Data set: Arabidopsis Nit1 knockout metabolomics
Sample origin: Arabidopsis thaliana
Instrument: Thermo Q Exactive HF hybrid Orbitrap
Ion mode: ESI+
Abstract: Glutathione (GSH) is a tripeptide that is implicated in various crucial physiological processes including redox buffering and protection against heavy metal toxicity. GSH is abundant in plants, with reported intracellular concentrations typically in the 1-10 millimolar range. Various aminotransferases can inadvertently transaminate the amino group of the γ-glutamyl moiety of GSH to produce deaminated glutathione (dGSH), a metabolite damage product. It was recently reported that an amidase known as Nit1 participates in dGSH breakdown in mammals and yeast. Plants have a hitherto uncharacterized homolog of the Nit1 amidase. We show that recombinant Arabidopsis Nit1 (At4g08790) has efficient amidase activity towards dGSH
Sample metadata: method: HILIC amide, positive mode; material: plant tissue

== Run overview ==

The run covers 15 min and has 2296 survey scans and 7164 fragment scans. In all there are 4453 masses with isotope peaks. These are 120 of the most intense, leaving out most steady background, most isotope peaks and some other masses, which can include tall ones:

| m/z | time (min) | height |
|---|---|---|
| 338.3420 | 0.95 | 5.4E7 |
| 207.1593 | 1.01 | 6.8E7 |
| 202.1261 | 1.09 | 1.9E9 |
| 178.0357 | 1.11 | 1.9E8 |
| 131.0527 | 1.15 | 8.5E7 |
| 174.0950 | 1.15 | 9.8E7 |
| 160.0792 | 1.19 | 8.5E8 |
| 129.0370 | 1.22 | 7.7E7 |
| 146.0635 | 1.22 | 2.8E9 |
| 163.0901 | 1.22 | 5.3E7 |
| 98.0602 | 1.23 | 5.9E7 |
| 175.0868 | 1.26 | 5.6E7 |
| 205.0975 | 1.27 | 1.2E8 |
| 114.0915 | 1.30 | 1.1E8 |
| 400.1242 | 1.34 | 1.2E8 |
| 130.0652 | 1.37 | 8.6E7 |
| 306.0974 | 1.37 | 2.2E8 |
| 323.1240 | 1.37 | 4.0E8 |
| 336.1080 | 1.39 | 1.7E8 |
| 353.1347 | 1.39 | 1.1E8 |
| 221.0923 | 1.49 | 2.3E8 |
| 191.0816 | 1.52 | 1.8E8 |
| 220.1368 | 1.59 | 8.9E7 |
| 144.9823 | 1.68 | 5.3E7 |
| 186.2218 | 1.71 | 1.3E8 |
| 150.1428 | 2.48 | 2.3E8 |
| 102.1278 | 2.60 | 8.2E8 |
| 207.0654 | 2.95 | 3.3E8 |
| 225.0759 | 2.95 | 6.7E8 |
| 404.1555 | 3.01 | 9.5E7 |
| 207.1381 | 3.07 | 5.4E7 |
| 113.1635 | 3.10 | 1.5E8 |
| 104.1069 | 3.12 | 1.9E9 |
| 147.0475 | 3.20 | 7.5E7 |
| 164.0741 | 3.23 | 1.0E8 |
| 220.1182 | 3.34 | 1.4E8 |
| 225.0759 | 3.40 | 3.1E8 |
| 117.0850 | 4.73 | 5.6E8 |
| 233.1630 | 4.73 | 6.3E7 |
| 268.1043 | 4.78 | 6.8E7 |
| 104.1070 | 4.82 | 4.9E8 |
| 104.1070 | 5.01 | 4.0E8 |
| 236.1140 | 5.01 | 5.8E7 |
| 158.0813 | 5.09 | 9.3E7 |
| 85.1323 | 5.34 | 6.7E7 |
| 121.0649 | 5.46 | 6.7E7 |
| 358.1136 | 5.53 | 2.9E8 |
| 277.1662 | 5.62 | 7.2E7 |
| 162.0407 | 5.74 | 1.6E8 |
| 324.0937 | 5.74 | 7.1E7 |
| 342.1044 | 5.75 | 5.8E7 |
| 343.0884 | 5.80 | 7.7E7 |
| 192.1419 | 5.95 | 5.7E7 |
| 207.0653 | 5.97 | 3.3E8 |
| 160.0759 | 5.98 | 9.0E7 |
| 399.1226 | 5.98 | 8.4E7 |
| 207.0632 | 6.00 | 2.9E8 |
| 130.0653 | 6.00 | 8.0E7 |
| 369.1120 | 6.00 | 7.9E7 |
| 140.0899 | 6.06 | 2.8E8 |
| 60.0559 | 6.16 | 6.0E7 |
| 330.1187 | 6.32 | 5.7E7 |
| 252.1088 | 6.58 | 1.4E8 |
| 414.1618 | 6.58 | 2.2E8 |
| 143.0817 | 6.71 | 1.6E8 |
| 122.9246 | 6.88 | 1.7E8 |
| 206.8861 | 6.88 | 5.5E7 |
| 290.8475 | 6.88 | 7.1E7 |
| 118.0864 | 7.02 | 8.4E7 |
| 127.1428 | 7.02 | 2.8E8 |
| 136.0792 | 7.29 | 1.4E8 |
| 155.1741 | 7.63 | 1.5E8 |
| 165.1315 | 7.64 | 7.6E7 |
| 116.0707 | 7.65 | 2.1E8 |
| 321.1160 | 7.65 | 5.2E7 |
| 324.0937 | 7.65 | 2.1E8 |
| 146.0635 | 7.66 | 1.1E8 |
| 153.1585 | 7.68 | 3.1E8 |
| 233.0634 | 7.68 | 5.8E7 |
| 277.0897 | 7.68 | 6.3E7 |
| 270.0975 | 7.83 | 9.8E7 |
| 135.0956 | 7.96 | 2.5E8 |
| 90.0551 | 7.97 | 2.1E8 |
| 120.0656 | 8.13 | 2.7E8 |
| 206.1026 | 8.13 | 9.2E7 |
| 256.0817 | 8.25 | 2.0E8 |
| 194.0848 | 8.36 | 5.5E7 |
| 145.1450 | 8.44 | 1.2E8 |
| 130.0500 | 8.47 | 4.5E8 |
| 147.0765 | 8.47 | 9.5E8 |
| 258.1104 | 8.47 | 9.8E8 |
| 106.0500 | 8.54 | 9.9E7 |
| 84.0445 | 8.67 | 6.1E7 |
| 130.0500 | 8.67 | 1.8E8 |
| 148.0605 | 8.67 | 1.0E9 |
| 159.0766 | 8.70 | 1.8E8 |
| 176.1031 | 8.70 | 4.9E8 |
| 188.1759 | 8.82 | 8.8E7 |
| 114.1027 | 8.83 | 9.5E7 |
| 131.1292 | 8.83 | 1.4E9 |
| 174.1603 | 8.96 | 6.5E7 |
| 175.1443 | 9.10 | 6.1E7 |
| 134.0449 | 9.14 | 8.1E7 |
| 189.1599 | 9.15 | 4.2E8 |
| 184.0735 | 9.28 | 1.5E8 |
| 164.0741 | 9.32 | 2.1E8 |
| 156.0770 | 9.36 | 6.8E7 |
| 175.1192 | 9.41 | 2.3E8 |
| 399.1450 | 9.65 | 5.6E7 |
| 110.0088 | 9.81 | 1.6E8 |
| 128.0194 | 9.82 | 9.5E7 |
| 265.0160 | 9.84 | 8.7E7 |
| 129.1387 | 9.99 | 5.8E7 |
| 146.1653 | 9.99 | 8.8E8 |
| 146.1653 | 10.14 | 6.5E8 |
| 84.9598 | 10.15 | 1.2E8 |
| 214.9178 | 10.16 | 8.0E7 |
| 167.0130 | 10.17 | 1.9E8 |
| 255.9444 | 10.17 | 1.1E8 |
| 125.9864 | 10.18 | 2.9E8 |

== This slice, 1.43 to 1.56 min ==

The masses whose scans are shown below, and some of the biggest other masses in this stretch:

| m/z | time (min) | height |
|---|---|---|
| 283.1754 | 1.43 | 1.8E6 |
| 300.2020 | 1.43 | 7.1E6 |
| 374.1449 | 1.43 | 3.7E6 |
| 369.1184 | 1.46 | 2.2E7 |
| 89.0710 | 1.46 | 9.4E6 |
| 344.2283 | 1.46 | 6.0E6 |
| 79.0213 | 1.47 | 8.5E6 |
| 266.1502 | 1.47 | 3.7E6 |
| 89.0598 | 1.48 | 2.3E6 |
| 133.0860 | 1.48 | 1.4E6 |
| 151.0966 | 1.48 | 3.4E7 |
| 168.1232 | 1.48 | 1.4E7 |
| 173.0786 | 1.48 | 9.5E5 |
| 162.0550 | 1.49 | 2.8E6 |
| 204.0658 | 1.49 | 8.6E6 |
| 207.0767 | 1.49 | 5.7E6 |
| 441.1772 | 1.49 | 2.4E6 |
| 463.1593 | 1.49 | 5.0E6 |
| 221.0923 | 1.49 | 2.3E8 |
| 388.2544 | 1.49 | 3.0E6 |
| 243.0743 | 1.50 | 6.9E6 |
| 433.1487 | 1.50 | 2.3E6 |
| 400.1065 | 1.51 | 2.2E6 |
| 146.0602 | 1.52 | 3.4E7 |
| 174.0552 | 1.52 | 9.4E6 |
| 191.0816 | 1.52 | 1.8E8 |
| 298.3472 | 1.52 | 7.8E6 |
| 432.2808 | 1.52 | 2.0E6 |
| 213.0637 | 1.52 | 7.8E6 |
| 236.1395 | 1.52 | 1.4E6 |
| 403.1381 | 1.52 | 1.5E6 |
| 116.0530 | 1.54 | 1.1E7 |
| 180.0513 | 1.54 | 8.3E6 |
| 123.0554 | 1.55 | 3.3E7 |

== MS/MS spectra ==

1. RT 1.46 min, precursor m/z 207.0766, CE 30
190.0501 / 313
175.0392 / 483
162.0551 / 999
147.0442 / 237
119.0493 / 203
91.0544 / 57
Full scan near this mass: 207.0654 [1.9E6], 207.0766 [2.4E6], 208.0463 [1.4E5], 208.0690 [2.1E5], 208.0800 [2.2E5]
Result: Likely formula C10H10N2O3 ([M+H]+, ion C10H11N2O3+). Confidence 0.89.
Candidates for C10H10N2O3 [M+H]+, with the chance of each: 2-amino-2-(5-hydroxy-1H-indol-3-yl)acetic acid, NC(C(=O)O)c1c[nH]c2ccc(O)cc12 0.06; Caroxazone, NC(=O)CN1Cc2ccccc2OC1=O 0.04; something else 0.90
Peak formulas, by exact mass: 190.0501: C10H8NO3+ loss of NH3; 162.0551: C9H8NO2+ loss of CH3NO; 147.0442: C9H7O2+ loss of CH4N2O; 119.0493: C8H7O+ loss of C2H4N2O2; 91.0544: C7H7+

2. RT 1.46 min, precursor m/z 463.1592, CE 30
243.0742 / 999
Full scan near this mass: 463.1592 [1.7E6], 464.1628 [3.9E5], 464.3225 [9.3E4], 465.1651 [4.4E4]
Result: Composition C22H24N4NaO6+; not identified further. This ion alone may not settle the call. Confidence 0.95.
Peak formulas, by exact mass: 243.0742: C11H12N2NaO3+

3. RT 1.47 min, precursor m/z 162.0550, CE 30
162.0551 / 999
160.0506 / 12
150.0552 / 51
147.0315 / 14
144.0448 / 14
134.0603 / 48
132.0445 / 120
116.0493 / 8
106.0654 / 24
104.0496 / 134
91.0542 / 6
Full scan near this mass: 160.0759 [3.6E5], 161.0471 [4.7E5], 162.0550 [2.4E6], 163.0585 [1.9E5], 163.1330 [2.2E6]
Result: Composition C9H8NO2+; not identified further. Confidence 0.99.
Peak formulas, by exact mass: 147.0315: C8H5NO2+•; 144.0448: C9H6NO+ loss of H2O; 134.0603: C8H8NO+ loss of CO; 132.0445: C8H6NO+ loss of CH2O; 116.0493: C8H6N+ loss of CH2O2; 106.0654: C7H8N+ loss of C2O2; 104.0496: C7H6N+ loss of C2H2O2; 91.0542: C7H7+ loss of C2HNO2

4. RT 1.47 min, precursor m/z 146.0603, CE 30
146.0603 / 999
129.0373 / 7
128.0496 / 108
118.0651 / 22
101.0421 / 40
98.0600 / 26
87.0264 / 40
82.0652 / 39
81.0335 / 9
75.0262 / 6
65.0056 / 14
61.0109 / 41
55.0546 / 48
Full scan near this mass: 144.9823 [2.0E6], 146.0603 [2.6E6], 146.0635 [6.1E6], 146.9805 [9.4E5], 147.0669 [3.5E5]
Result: Composition C9H8NO+; not identified further. The spectrum may be mixed.

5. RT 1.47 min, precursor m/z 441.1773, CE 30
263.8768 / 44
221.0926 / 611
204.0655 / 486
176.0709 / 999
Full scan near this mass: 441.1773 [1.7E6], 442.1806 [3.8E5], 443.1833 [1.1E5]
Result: Composition C22H25N4O6+; not identified further. Confidence 0.97.
Peak formulas, by exact mass: 221.0926: C11H13N2O3+; 204.0655: C11H10NO3+; 176.0709: C10H10NO2+

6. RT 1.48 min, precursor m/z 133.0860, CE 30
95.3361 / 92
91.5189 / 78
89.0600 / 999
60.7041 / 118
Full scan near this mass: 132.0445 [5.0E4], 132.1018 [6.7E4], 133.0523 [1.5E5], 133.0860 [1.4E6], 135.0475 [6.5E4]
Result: Composition C6H13O3+; not identified further. This scan alone may not settle the call. Confidence 0.98.
Candidates for C6H12O3 [M+H]+, with the chance of each: Paraldehyde, CC1OC(C)OC(C)O1 0.34; something else 0.66
Peak formulas, by exact mass: 89.0600: C4H9O2+ loss of C2H4O

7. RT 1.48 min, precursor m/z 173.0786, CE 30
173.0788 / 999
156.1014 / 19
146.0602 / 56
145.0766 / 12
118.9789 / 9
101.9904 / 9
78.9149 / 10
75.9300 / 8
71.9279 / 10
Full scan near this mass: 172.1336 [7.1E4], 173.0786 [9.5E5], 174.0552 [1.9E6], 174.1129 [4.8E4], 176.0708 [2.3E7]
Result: Composition C6H14NaO4+; not identified further. This ion alone may not settle the call.

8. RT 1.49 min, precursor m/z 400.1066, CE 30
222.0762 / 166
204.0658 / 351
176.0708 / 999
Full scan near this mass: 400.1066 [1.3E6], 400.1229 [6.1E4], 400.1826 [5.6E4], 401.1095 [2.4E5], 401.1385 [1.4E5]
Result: Tentative composition C17H22NO8S+. Confidence 0.51.
Peak formulas, by exact mass: 222.0762: C11H12NO4+; 204.0658: C11H10NO3+; 176.0708: C10H10NO2+

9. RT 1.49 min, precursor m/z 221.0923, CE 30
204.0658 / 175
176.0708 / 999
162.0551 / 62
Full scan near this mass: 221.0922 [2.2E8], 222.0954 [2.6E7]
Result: Likely formula C11H12N2O3 ([M+H]+, ion C11H13N2O3+). Confidence 0.98.
Candidates for C11H12N2O3 [M+H]+, with the chance of each: 5-hydroxy-l-tryptophan, NC(Cc1c[nH]c2ccc(O)cc12)C(=O)O 0.24; 2-(5-methoxy-2-oxo-1,3-dihydroindol-3-yl)acetamide, COc1ccc2c(c1)C(CC(N)=O)C(=O)N2 0.05; 2-(6-hydroxy-5-methoxy-1H-indol-3-yl)acetamide, COc1cc2c(CC(N)=O)c[nH]c2cc1O 0.05; something else 0.66
Peak formulas, by exact mass: 204.0658: C11H10NO3+ loss of NH3; 176.0708: C10H10NO2+ loss of CH3NO; 162.0551: C9H8NO2+ loss of C2H5NO

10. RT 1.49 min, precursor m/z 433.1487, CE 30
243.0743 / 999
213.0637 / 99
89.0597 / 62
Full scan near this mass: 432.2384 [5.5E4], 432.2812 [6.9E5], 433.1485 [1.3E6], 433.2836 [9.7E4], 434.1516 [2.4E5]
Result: By mass alone: 89.0597 C4H9O2+. Candidate ion formulas, none certain: C16H26N4O8P+, score 0.44. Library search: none.

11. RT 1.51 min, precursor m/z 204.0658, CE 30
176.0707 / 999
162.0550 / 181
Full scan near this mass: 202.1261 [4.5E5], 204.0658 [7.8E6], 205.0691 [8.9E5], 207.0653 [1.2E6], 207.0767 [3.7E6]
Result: Appears at about the same time as scan 9, and together they fit one molecule, C11H12N2O3, as [M+H]+ there and [M+H-NH3]+ here. So this ion is probably C11H10NO3+.
Peak formulas, by exact mass: 176.0707: C10H10NO2+ loss of CO; 162.0550: C9H8NO2+ loss of C2H2O

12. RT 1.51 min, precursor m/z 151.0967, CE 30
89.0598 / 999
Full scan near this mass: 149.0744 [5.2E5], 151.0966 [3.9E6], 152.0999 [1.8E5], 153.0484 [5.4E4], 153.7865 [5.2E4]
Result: Elutes with scan 7, and the two masses fit one molecule, C6H14O4, as [M+Na]+ there and [M+H]+ here. [M+H]+ of C6H14O4, probably Triethylene glycol, OCCOCCOCCO. Confidence 0.73. Likely class: Organooxygen compounds.
Candidates for C6H14O4 [M+H]+, with the chance of each: Triethylene glycol, OCCOCCOCCO 0.73; something else 0.27
Peak formulas, by exact mass: 89.0598: C4H9O2+ (*CCOCCO)

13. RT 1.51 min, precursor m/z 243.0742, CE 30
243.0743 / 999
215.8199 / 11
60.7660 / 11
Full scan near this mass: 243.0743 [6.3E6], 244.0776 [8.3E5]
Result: Elutes with scan 9, and together they fit one molecule, C11H12N2O3, as [M+H]+ there and [M+Na]+ here. That would make the ion C11H12N2NaO3+.

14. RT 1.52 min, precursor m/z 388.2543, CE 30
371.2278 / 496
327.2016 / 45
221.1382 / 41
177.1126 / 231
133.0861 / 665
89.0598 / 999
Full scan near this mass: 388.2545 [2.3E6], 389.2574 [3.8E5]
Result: C16H34O9, seen as [M+NH4]+; assigned to Octaethylene glycol, OCCOCCOCCOCCOCCOCCOCCOCCO. Confidence 0.92. Likely class: Organooxygen compounds.
Candidates for C16H34O9 [M+NH4]+, with the chance of each: Octaethylene glycol, OCCOCCOCCOCCOCCOCCOCCOCCO 0.92; something else 0.08
Peak formulas, by exact mass: 371.2278: C16H35O9+ loss of NH3; 327.2016: C14H31O8+ (*OCCOCCOCCOCCOCCOCCOCCO); 177.1126: C8H17O4+ (*CCOCCOCCOCCO); 133.0861: C6H13O3+ (*CCOCCOCCO); 89.0598: C4H9O2+ (*CCOCCO)

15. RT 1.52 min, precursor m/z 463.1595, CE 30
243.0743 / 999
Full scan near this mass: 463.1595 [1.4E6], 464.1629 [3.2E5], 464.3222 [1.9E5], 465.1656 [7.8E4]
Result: Comes out with scan 9, and the two masses fit one molecule, C11H12N2O3, as [M+H]+ there and [2M+Na]+ here. The ion is then C22H24N4NaO6+.
Peak formulas, by exact mass: 243.0743: C11H12N2NaO3+

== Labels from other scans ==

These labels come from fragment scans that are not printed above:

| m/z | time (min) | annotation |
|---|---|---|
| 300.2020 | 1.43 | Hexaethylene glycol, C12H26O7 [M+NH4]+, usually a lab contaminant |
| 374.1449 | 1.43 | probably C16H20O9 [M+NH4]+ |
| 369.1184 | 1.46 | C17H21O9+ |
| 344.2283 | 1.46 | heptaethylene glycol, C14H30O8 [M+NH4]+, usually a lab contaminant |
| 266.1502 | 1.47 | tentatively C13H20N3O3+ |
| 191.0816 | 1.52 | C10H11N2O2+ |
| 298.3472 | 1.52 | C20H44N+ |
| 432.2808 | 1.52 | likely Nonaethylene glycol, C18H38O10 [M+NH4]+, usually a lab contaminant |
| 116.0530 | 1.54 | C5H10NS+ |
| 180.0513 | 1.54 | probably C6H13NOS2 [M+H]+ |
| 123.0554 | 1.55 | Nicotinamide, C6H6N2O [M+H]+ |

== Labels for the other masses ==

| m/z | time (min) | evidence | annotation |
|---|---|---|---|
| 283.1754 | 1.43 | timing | probably [M+H]+ of the molecule that gives 300.2020 (Hexaethylene glycol), usually a lab contaminant |
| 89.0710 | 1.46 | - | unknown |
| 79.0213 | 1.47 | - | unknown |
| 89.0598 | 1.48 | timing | probably an in-source fragment of the molecule that gives 151.0966 (likely Triethylene glycol), usually a lab contaminant |
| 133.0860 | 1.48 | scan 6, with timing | probably [M+H-H2O]+ of the molecule that gives 151.0966 (likely Triethylene glycol), usually a lab contaminant |
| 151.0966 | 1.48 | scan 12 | likely Triethylene glycol, C6H14O4 [M+H]+, usually a lab contaminant |
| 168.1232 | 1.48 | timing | probably [M+NH4]+ of the molecule that gives 151.0966 (likely Triethylene glycol), usually a lab contaminant |
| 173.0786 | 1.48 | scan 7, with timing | probably [M+Na]+ of the molecule that gives 151.0966 (likely Triethylene glycol), usually a lab contaminant |
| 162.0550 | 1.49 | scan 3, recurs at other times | C9H8NO2+ (perhaps background, or a peak's tail) |
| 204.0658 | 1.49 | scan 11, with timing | probably [M+H-NH3]+ of the molecule that gives 221.0923 (C11H12N2O3) |
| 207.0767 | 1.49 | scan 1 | probably C10H10N2O3 [M+H]+ |
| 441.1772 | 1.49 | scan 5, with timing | probably [2M+H]+ of the molecule that gives 221.0923 (C11H12N2O3) |
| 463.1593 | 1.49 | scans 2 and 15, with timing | probably [2M+Na]+ of the molecule that gives 221.0923 (C11H12N2O3) |
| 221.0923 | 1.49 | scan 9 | probably C11H12N2O3 [M+H]+ |
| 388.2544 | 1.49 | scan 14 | Octaethylene glycol, C16H34O9 [M+NH4]+, usually a lab contaminant |
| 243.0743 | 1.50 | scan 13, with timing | probably [M+Na]+ of the molecule that gives 221.0923 (C11H12N2O3) |
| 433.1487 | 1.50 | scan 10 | unknown |
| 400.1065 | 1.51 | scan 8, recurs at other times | tentatively C17H22NO8S+ (perhaps background, or a peak's tail) |
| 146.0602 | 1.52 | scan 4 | probably C9H8NO+ (the spectrum may be mixed) |
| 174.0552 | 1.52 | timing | probably [M+H-NH3]+ of the molecule that gives 191.0816 (C10H10N2O2) |
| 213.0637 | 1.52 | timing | probably [M+Na]+ of the molecule that gives 191.0816 (C10H10N2O2) |
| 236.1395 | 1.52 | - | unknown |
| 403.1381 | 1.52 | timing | probably [2M+Na]+ of the molecule that gives 191.0816 (C10H10N2O2) |

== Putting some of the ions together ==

- At 1.43 min, 2 masses probably come from one molecule, Hexaethylene glycol (C12H26O7), usually a lab contaminant: 300.2020 [M+NH4]+ and 283.1754 [M+H]+.
- At 1.48 min, 5 masses probably come from one molecule, likely Triethylene glycol (C6H14O4), usually a lab contaminant: 151.0966 [M+H]+, 173.0786 [M+Na]+, 168.1232 [M+NH4]+, 133.0860 [M+H-H2O]+ and 89.0598 fragment.
- At 1.49 min, 5 masses probably come from one molecule, C11H12N2O3: 221.0923 [M+H]+, 243.0743 [M+Na]+, 441.1772 [2M+H]+, 463.1593 [2M+Na]+ and 204.0658 [M+H-NH3]+.
- At 1.52 min, 4 masses probably come from one molecule, C10H10N2O2: 191.0816 [M+H]+, 213.0637 [M+Na]+, 403.1381 [2M+Na]+ and 174.0552 [M+H-NH3]+.